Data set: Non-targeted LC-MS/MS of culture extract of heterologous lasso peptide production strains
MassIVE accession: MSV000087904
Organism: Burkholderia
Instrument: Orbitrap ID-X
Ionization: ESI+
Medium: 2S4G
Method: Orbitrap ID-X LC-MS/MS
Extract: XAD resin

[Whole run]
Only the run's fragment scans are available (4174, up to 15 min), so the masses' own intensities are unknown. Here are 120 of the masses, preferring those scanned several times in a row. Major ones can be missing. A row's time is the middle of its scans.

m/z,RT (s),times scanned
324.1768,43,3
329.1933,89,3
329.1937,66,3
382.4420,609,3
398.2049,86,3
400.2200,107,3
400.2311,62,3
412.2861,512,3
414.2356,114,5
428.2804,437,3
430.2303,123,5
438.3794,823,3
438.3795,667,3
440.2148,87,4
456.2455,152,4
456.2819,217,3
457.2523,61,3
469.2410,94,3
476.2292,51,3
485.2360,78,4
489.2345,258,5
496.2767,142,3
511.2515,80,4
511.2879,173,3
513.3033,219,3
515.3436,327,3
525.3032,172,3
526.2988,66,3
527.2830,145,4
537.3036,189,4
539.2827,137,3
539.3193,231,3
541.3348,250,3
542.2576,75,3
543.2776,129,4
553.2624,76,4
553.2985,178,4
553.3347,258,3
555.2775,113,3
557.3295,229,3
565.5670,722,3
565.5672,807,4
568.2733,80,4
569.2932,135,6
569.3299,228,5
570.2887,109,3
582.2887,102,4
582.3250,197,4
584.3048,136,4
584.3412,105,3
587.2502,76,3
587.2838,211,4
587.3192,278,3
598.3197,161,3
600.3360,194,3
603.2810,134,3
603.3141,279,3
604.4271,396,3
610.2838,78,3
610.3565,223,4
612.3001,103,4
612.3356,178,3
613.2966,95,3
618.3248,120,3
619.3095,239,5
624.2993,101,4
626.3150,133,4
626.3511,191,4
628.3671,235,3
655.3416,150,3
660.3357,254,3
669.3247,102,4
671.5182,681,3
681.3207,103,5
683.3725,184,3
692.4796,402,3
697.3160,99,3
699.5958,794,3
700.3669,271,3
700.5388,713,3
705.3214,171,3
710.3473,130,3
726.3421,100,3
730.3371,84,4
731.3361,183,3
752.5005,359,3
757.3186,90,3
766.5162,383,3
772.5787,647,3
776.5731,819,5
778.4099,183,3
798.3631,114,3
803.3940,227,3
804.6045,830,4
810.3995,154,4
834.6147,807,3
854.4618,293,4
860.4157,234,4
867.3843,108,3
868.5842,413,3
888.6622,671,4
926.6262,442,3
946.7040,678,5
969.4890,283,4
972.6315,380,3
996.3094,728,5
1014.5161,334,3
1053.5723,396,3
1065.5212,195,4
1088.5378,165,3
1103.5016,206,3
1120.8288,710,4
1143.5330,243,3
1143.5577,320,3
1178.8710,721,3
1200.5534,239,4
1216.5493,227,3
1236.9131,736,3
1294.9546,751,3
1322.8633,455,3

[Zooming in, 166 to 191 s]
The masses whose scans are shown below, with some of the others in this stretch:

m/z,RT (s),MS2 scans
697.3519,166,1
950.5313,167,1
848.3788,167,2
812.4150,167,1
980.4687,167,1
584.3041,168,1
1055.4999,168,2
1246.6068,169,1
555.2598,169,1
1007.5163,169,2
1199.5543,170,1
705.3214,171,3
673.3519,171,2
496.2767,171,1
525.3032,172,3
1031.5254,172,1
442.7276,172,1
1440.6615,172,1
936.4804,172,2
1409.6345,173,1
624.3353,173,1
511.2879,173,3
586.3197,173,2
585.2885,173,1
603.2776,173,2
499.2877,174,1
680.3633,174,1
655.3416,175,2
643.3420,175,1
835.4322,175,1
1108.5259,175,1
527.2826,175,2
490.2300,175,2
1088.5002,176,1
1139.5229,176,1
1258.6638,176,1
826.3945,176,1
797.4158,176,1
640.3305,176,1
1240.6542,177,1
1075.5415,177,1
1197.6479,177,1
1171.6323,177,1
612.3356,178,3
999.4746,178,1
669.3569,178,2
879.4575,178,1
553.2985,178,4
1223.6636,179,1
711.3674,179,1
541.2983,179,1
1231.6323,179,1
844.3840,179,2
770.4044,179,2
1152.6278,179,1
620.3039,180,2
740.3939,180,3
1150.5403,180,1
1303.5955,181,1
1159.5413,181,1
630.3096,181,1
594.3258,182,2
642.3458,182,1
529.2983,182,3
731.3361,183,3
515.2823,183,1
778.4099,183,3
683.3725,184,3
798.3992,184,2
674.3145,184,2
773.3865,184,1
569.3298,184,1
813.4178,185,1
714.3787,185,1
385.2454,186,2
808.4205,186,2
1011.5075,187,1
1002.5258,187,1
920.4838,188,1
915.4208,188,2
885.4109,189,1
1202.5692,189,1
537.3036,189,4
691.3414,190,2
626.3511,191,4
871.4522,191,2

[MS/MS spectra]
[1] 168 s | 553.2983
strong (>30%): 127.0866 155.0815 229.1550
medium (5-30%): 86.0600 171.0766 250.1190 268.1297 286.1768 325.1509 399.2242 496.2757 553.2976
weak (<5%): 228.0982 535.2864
Likely formula C25H40N6O8 ([M+H]+, ion C25H41N6O8+). Class: Polypeptides.
Possible structures for C25H40N6O8 [M+H]+ (probability): CCC(C)C(NC(=O)C1CCCN1C(=O)CNC(=O)C1CC(O)CN1C(=O)C1CCCN1C(=O)CN)C(=O)O (in silico), p=0.09 | CC(C)CC(NC(=O)C1CCCN1C(=O)CNC(=O)C1CC(O)CN1C(=O)C1CCCN1C(=O)CN)C(=O)O (in silico), p=0.03 | something else, p=0.88
Assigned peaks: 553.2976 = precursor | 496.2757 = C23H38N5O7+ (loss of C2H3NO) | 399.2242 = C18H31N4O6+ | 325.1509 = C14H21N4O5+ | 286.1768 = C13H24N3O4+ | 268.1297 = C12H18N3O4+ | 250.1190 = C12H16N3O3+ | 229.1550 = C11H21N2O3+ | 171.0766 = C7H11N2O3+ | 86.0600 = C4H8NO+

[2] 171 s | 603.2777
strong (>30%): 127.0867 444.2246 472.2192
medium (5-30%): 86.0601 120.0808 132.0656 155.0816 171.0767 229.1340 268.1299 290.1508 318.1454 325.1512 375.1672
Likely formula C28H38N6O9 ([M+H]+, ion C28H39N6O9+).
Possible structures for C28H38N6O9 [M+H]+ (probability): NCC(=O)N1CCCC1C(=O)N1CC(O)CC1C(=O)NCC(=O)NC(Cc1ccccc1)C(=O)N1CC(O)CC1C(=O)O (in silico), p=0.17 | NCC(=O)N1CCCC1C(=O)NC(Cc1ccc(O)cc1)C(=O)NCC(=O)N1CCCC1C(=O)N1CC(O)CC1C(=O)O, p=0.03 | something else, p=0.80
Assigned peaks: 472.2192 = C23H30N5O6+ | 375.1672 = C18H23N4O5+ | 325.1512 = C14H21N4O5+ | 318.1454 = C16H20N3O4+ | 290.1508 = C15H20N3O3+ | 268.1299 = C12H18N3O4+ | 229.1340 = C14H17N2O+ | 171.0767 = C7H11N2O3+ | 132.0656 = C5H10NO3+ | 120.0808 = C8H10N+ | 86.0601 = C4H8NO+

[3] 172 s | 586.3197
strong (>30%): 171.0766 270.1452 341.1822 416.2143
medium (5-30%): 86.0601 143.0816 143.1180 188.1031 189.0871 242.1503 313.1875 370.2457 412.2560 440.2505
Likely formula C25H43N7O9 ([M+H]+, ion C25H44N7O9+).
Assigned peaks: 440.2505 = C20H34N5O6+ | 416.2143 = C17H30N5O7+ | 370.2457 = C17H32N5O4+ | 313.1875 = C14H25N4O4+ | 242.1503 = C11H20N3O3+ | 189.0871 = C7H13N2O4+ | 188.1031 = C7H14N3O3+ | 171.0766 = C7H11N2O3+ | 143.1180 = C7H15N2O+ | 143.0816 = C6H11N2O2+ | 86.0601 = C4H8NO+

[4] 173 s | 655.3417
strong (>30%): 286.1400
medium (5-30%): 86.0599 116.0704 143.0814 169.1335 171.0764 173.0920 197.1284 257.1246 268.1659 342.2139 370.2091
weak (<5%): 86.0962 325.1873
Likely formula C28H46N8O10 ([M+H]+, ion C28H47N8O10+).
Assigned peaks: 370.2091 = C16H28N5O5+ | 268.1659 = C13H22N3O3+ | 257.1246 = C10H17N4O4+ | 197.1284 = C10H17N2O2+ | 173.0920 = C7H13N2O3+ | 171.0764 = C7H11N2O3+ | 169.1335 = C9H17N2O+ | 143.0814 = C6H11N2O2+ | 116.0704 = C5H10NO2+ | 86.0962 = C5H12N+ | 86.0599 = C4H8NO+

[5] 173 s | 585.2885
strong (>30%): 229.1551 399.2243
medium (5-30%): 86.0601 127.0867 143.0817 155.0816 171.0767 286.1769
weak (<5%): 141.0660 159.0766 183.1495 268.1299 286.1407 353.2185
Likely formula C25H40N6O10 ([M+H]+, ion C25H41N6O10+). Class: Carboxylic acids and derivatives.
Assigned peaks: 286.1769 = C13H24N3O4+ | 286.1407 = C12H20N3O5+ | 268.1299 = C12H18N3O4+ | 229.1551 = C11H21N2O3+ | 171.0767 = C7H11N2O3+ | 143.0817 = C6H11N2O2+ | 86.0601 = C4H8NO+

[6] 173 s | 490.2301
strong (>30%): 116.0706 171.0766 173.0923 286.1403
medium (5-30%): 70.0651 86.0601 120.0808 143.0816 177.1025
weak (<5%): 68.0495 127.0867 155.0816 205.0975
[M+H]+ of C23H31N5O7; a weak lead is Gly-Phe-Hyp-Gly-Pro, NCC(=O)NC(Cc1ccccc1)C(=O)N1CC(O)CC1C(=O)NCC(=O)N1CCCC1C(=O)O or something close to it. Class: Carboxylic acids and derivatives.
Assigned peaks: 286.1403 = C12H20N3O5+ | 177.1025 = C10H13N2O+ | 173.0923 = C7H13N2O3+ | 171.0766 = C7H11N2O3+ | 143.0816 = C6H11N2O2+ | 120.0808 = C8H10N+ | 116.0706 = C5H10NO2+ | 86.0601 = C4H8NO+ | 70.0651 = C4H8N+

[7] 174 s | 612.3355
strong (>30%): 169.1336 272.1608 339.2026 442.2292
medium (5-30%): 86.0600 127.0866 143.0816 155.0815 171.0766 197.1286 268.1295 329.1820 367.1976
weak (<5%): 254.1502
Best ion formula, uncertain: C27H46N7O9+.
Assigned peaks: 442.2292 = C19H32N5O7+ | 254.1502 = C12H20N3O3+ | 197.1286 = C10H17N2O2+ | 171.0766 = C7H11N2O3+ | 169.1336 = C9H17N2O+ | 143.0816 = C6H11N2O2+ | 86.0600 = C4H8NO+

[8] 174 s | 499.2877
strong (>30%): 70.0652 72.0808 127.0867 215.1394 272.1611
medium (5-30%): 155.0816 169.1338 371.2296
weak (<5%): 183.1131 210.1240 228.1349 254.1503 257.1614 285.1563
Likely formula C22H38N6O7 ([M+H]+, ion C22H39N6O7+). Class: Polypeptides.
Assigned peaks: 371.2296 = C17H31N4O5+ | 272.1611 = C12H22N3O4+ | 215.1394 = C10H19N2O3+ | 169.1338 = C9H17N2O+ | 72.0808 = C4H10N+ | 70.0652 = C4H8N+

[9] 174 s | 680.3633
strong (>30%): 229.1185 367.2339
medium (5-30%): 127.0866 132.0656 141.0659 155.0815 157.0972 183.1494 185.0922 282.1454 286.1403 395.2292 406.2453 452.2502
Likely formula C31H49N7O10 ([M+H]+, ion C31H50N7O10+). Class: Polypeptides.
Assigned peaks: 229.1185 = C10H17N2O4+ | 185.0922 = C8H13N2O3+ | 183.1494 = C10H19N2O+ | 157.0972 = C7H13N2O2+ | 141.0659 = C6H9N2O2+ | 132.0656 = C5H10NO3+

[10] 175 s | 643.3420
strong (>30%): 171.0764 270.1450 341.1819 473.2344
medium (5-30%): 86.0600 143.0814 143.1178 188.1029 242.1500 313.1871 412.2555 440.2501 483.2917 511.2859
Low-mass fragments fit 171.0764 C7H11N2O3+, 143.1178 C7H15N2O+, 143.0814 C6H11N2O2+, 86.0600 C4H8NO+.

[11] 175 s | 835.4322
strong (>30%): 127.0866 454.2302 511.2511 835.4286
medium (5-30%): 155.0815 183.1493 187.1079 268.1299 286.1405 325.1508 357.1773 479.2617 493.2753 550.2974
Best ion formula, uncertain: C37H59N10O12+.
Assigned peaks: 835.4286 = precursor | 187.1079 = C8H15N2O3+ | 183.1493 = C10H19N2O+

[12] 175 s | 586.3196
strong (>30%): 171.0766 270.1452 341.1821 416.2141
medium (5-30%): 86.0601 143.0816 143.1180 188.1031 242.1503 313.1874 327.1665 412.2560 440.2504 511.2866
Likely formula C25H43N7O9 ([M+H]+, ion C25H44N7O9+).
Assigned peaks: 511.2866 = C23H39N6O7+ (loss of C2H5NO2) | 440.2504 = C20H34N5O6+ | 416.2141 = C17H30N5O7+ | 313.1874 = C14H25N4O4+ | 242.1503 = C11H20N3O3+ | 188.1031 = C7H14N3O3+ | 171.0766 = C7H11N2O3+ | 143.1180 = C7H15N2O+ | 143.0816 = C6H11N2O2+ | 86.0601 = C4H8NO+

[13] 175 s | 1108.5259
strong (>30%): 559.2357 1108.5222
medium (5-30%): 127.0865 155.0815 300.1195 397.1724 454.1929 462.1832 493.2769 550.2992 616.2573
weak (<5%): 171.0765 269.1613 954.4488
Low-mass fragments fit 171.0765 C7H11N2O3+.

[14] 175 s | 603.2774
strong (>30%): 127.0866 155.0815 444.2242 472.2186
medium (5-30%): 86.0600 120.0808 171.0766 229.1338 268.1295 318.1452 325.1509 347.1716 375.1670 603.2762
Likely formula C28H38N6O9 ([M+H]+, ion C28H39N6O9+).
Possible structures for C28H38N6O9 [M+H]+ (probability): NCC(=O)N1CCCC1C(=O)N1CC(O)CC1C(=O)NCC(=O)NC(Cc1ccccc1)C(=O)N1CC(O)CC1C(=O)O (in silico), p=0.17 | NCC(=O)N1CCCC1C(=O)NC(Cc1ccc(O)cc1)C(=O)NCC(=O)N1CCCC1C(=O)N1CC(O)CC1C(=O)O, p=0.03 | something else, p=0.80
Assigned peaks: 603.2762 = precursor | 472.2186 = C23H30N5O6+ | 375.1670 = C18H23N4O5+ | 318.1452 = C16H20N3O4+ | 268.1295 = C12H18N3O4+ | 229.1338 = C14H17N2O+ | 171.0766 = C7H11N2O3+ | 120.0808 = C8H10N+ | 86.0600 = C4H8NO+

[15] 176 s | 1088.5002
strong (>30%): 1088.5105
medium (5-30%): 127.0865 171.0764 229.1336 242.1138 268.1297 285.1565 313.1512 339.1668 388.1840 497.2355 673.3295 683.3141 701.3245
Low-mass fragments fit 171.0764 C7H11N2O3+.

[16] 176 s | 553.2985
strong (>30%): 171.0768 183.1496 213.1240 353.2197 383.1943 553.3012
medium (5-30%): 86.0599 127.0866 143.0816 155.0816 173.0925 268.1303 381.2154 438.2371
Likely formula C25H40N6O8 ([M+H]+, ion C25H41N6O8+). Class: Polypeptides. A better scan would help confirm this.
Possible structures for C25H40N6O8 [M+H]+ (probability): CCC(C)C(NC(=O)C1CCCN1C(=O)CNC(=O)C1CC(O)CN1C(=O)C1CCCN1C(=O)CN)C(=O)O (in silico), p=0.08 | CC(C)CC(NC(=O)C1CCCN1C(=O)CNC(=O)C1CC(O)CN1C(=O)C1CCCN1C(=O)CN)C(=O)O (in silico), p=0.03 | something else, p=0.89
Assigned peaks: 553.3012 = precursor | 381.2154 = C20H31NO6+• | 268.1303 = C12H18N3O4+ | 213.1240 = C10H17N2O3+ | 183.1496 = C10H19N2O+ | 173.0925 = C7H13N2O3+ | 171.0768 = C7H11N2O3+ | 143.0816 = C6H11N2O2+ | 86.0599 = C4H8NO+

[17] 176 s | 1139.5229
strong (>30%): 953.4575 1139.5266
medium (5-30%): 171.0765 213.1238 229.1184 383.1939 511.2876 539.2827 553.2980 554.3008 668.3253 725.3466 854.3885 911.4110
Low-mass fragments fit 171.0765 C7H11N2O3+.

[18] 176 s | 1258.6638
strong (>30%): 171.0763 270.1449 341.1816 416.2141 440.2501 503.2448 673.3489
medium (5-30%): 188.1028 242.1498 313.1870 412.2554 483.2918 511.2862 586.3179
Low-mass fragments fit 171.0763 C7H11N2O3+.

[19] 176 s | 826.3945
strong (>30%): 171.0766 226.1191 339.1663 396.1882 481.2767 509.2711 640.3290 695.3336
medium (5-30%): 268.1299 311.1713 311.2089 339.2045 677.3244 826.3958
Low-mass fragments fit 171.0766 C7H11N2O3+.

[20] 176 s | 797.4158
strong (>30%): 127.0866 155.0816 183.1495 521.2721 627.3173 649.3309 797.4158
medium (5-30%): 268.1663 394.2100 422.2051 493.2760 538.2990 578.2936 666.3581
Unassigned.

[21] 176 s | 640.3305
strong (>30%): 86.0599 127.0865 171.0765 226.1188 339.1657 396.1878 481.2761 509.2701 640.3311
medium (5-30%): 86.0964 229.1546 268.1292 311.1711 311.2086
Low-mass fragments fit 171.0765 C7H11N2O3+, 86.0964 C5H12N+, 86.0599 C4H8NO+. Possible markers: 86.0964 (leucine or isoleucine immonium).

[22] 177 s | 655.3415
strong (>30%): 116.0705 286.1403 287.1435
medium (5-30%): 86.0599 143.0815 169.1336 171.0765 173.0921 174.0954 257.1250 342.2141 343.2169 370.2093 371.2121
Likely formula C28H46N8O10 ([M+H]+, ion C28H47N8O10+).
Assigned peaks: 370.2093 = C16H28N5O5+ | 343.2169 = C24H27N2+ | 342.2141 = C15H28N5O4+ | 173.0921 = C7H13N2O3+ | 171.0765 = C7H11N2O3+ | 169.1336 = C9H17N2O+ | 143.0815 = C6H11N2O2+ | 116.0705 = C5H10NO2+ | 86.0599 = C4H8NO+

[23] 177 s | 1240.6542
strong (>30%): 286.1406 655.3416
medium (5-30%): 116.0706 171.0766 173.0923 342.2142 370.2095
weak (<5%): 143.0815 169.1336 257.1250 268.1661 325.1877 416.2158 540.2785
Low-mass fragments fit 173.0923 C7H13N2O3+, 171.0766 C7H11N2O3+, 116.0706 C5H10NO2+.

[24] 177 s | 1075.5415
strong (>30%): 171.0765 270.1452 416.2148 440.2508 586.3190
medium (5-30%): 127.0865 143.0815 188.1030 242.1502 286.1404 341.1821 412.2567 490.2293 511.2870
Likely formula C23H38N6O8 ([2M+Na]+, ion C46H76N12NaO16+). Another ion of the same compound would help confirm this.
Assigned peaks: 242.1502 = C11H20N3O3+ | 188.1030 = C7H14N3O3+ | 171.0765 = C7H11N2O3+ | 143.0815 = C6H11N2O2+

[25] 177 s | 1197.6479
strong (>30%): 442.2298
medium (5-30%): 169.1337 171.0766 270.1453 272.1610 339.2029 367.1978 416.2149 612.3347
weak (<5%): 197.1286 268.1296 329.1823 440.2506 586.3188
Low-mass fragments fit 171.0766 C7H11N2O3+, 169.1337 C9H17N2O+.

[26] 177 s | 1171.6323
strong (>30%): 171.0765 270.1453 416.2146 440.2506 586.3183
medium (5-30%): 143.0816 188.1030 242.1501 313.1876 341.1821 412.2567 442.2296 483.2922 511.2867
Appears at about the same time as scan 3, and together they fit one molecule, C25H43N7O9, as [M+H]+ there and [2M+H]+ here. So this ion is probably C50H87N14O18+.
Assigned peaks: 242.1501 = C11H20N3O3+ | 188.1030 = C7H14N3O3+ | 171.0765 = C7H11N2O3+ | 143.0816 = C6H11N2O2+

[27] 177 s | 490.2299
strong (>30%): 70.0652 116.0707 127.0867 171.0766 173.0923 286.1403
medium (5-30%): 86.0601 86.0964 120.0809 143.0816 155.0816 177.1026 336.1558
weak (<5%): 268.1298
Likely formula C23H31N5O7 ([M+H]+, ion C23H32N5O7+).
Possible structures for C23H31N5O7 [M+H]+ (probability): Gly-Phe-Hyp-Gly-Pro, NCC(=O)NC(Cc1ccccc1)C(=O)N1CC(O)CC1C(=O)NCC(=O)N1CCCC1C(=O)O, p=0.49 | NCC(=O)N1CCCC1C(=O)N1CC(O)CC1C(=O)NCC(=O)NC(Cc1ccccc1)C(=O)O (in silico), p=0.06 | something else, p=0.45
Assigned peaks: 336.1558 = C16H22N3O5+ | 286.1403 = C12H20N3O5+ | 177.1026 = C10H13N2O+ | 173.0923 = C7H13N2O3+ | 171.0766 = C7H11N2O3+ | 143.0816 = C6H11N2O2+ | 120.0809 = C8H10N+ | 116.0707 = C5H10NO2+ | 86.0964 = C5H12N+ | 86.0601 = C4H8NO+ | 70.0652 = C4H8N+

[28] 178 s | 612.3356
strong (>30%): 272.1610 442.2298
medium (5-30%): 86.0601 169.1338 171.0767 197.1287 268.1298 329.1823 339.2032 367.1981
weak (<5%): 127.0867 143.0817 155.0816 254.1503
Best ion formula, uncertain: C27H46N7O9+.
Assigned peaks: 442.2298 = C19H32N5O7+ | 367.1981 = C17H27N4O5+ | 339.2032 = C16H27N4O4+ | 329.1823 = C14H25N4O5+ | 197.1287 = C10H17N2O2+ | 171.0767 = C7H11N2O3+ | 169.1338 = C9H17N2O+ | 143.0817 = C6H11N2O2+ | 86.0601 = C4H8NO+

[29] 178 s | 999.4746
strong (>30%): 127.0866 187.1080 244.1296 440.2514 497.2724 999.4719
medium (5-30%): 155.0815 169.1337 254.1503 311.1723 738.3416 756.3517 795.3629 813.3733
Low-mass fragments fit 169.1337 C9H17N2O+.

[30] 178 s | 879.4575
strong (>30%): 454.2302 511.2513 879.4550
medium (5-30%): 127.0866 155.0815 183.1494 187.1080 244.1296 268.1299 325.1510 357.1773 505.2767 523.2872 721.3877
No annotation.

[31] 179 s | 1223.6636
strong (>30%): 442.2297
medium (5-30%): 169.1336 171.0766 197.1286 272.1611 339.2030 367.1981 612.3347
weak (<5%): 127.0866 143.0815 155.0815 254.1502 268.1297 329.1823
Low-mass fragments fit 171.0766 C7H11N2O3+, 169.1336 C9H17N2O+.

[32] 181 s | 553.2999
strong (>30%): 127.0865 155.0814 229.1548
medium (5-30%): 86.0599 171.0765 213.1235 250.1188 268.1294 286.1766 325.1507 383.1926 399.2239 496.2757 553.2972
Likely formula C25H40N6O8 ([M+H]+, ion C25H41N6O8+). Class: Polypeptides.
Possible structures for C25H40N6O8 [M+H]+ (probability): CCC(C)C(NC(=O)C1CCCN1C(=O)CNC(=O)C1CC(O)CN1C(=O)C1CCCN1C(=O)CN)C(=O)O (in silico), p=0.09 | CC(C)CC(NC(=O)C1CCCN1C(=O)CNC(=O)C1CC(O)CN1C(=O)C1CCCN1C(=O)CN)C(=O)O (in silico), p=0.03 | something else, p=0.88
Assigned peaks: 553.2972 = precursor | 496.2757 = C23H38N5O7+ (loss of C2H3NO) | 399.2239 = C18H31N4O6+ | 383.1926 = C17H27N4O6+ | 325.1507 = C14H21N4O5+ | 286.1766 = C13H24N3O4+ | 268.1294 = C12H18N3O4+ | 250.1188 = C12H16N3O3+ | 229.1548 = C11H21N2O3+ | 213.1235 = C10H17N2O3+ | 171.0765 = C7H11N2O3+ | 86.0599 = C4H8NO+

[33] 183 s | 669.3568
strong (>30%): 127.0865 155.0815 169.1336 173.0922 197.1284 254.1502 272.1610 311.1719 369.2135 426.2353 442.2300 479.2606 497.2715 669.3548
Likely formula C29H48N8O10 ([M+H]+, ion C29H49N8O10+). A better scan would help confirm this.
Assigned peaks: 669.3548 = precursor | 497.2715 = C22H37N6O7+ | 442.2300 = C19H32N5O7+ | 254.1502 = C12H20N3O3+ | 197.1284 = C10H17N2O2+ | 173.0922 = C7H13N2O3+ | 169.1336 = C9H17N2O+

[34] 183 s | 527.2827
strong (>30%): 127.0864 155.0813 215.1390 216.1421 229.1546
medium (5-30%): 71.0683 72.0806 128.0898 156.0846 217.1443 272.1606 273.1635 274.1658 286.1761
Appears at about the same time as scan 24, and the two masses fit one molecule, C23H38N6O8, as [2M+Na]+ there and [M+H]+ here. So this ion is probably C23H39N6O8+.
Assigned peaks: 286.1761 = C13H24N3O4+ | 272.1606 = C12H22N3O4+ | 229.1546 = C11H21N2O3+ | 215.1390 = C10H19N2O3+ | 72.0806 = C4H10N+

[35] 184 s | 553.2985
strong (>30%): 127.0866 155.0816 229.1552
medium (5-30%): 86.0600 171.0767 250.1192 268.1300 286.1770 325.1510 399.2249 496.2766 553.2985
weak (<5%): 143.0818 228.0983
Likely formula C25H40N6O8 ([M+H]+, ion C25H41N6O8+). Class: Polypeptides.
Possible structures for C25H40N6O8 [M+H]+ (probability): CCC(C)C(NC(=O)C1CCCN1C(=O)CNC(=O)C1CC(O)CN1C(=O)C1CCCN1C(=O)CN)C(=O)O (in silico), p=0.09 | CC(C)CC(NC(=O)C1CCCN1C(=O)CNC(=O)C1CC(O)CN1C(=O)C1CCCN1C(=O)CN)C(=O)O (in silico), p=0.03 | something else, p=0.88
Assigned peaks: 553.2985 = precursor | 496.2766 = C23H38N5O7+ (loss of C2H3NO) | 399.2249 = C18H31N4O6+ | 325.1510 = C14H21N4O5+ | 286.1770 = C13H24N3O4+ | 268.1300 = C12H18N3O4+ | 250.1192 = C12H16N3O3+ | 229.1552 = C11H21N2O3+ | 171.0767 = C7H11N2O3+ | 86.0600 = C4H8NO+

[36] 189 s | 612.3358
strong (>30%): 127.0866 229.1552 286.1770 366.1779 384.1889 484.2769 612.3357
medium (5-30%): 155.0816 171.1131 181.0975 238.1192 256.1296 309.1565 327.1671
Likely formula C27H45N7O9 ([M+H]+, ion C27H46N7O9+).
Assigned peaks: 612.3357 = precursor | 484.2769 = C22H38N5O7+ | 384.1889 = C16H26N5O6+ | 366.1779 = C16H24N5O5+ | 327.1671 = C14H23N4O5+ | 309.1565 = C14H21N4O4+ | 238.1192 = C11H16N3O3+ | 229.1552 = C11H21N2O3+ | 181.0975 = C9H13N2O2+ | 171.1131 = C8H15N2O2+

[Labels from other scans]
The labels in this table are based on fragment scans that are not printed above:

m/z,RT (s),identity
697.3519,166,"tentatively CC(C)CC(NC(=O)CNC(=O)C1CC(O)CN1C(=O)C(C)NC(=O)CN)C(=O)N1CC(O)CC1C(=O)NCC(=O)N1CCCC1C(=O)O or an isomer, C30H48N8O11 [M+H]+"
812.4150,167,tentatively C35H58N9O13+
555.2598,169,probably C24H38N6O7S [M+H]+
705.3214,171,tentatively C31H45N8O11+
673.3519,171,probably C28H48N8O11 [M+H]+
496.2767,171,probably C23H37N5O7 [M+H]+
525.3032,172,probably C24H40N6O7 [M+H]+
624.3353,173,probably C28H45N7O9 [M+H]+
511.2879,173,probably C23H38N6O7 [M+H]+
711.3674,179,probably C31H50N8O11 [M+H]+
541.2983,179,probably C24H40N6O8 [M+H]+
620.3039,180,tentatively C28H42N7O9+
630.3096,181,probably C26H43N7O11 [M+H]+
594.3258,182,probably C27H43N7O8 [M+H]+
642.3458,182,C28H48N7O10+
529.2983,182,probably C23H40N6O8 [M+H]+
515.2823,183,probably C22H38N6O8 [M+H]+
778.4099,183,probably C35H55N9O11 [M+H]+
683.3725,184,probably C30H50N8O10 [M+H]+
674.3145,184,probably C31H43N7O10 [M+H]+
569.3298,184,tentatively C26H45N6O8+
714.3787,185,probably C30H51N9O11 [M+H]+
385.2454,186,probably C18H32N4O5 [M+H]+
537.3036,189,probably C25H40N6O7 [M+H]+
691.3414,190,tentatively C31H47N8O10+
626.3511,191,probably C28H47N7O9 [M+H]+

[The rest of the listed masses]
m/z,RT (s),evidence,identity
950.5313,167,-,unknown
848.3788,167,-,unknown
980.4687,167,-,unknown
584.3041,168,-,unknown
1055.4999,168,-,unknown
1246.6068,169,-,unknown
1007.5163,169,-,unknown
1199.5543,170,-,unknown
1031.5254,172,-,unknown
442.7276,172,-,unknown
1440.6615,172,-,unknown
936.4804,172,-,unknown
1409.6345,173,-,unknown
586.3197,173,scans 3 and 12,probably C25H43N7O9 [M+H]+
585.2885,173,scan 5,probably C25H40N6O10 [M+H]+
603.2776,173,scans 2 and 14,probably C28H38N6O9 [M+H]+
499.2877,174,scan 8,probably C22H38N6O7 [M+H]+
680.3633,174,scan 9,probably C31H49N7O10 [M+H]+
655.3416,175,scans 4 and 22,probably C28H46N8O10 [M+H]+
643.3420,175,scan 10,unknown
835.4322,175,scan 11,tentatively C37H59N10O12+
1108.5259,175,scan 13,unknown
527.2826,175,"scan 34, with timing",probably [M+H]+ of the molecule that gives 1075.5415 (C23H38N6O8)
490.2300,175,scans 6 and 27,"tentatively Gly-Phe-Hyp-Gly-Pro or an isomer, C23H31N5O7 [M+H]+"
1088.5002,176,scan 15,unknown
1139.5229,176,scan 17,unknown
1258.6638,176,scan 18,unknown
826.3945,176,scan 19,unknown
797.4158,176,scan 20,unknown
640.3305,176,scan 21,unknown
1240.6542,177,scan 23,unknown
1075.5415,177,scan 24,probably C23H38N6O8 [2M+Na]+
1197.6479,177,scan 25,unknown
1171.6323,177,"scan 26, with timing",probably [2M+H]+ of the molecule that gives 586.3197 (C25H43N7O9)
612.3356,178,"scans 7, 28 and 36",probably C27H45N7O9 [M+H]+
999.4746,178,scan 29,unknown
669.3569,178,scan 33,probably C29H48N8O10 [M+H]+
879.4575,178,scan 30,unknown
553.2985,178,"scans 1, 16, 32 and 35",probably C25H40N6O8 [M+H]+
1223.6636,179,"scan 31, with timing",probably [2M+H]+ of the molecule that gives 612.3356 (C27H45N7O9)
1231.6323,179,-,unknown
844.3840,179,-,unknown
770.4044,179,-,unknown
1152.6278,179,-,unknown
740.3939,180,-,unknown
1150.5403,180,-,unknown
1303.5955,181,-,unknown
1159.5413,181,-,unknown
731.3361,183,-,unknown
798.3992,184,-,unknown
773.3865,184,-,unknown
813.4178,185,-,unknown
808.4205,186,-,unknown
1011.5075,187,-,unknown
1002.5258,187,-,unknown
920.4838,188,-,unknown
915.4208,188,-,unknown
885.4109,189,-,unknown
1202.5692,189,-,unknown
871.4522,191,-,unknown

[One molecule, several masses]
- At 173 s, 2 masses probably come from one molecule, C25H43N7O9: 586.3197 [M+H]+ and 1171.6323 [2M+H]+.
- At 177 s, 2 masses probably come from one molecule, C23H38N6O8: 1075.5415 [2M+Na]+ and 527.2826 [M+H]+.
- At 178 s, 2 masses probably come from one molecule, C27H45N7O9: 612.3356 [M+H]+ and 1223.6636 [2M+H]+.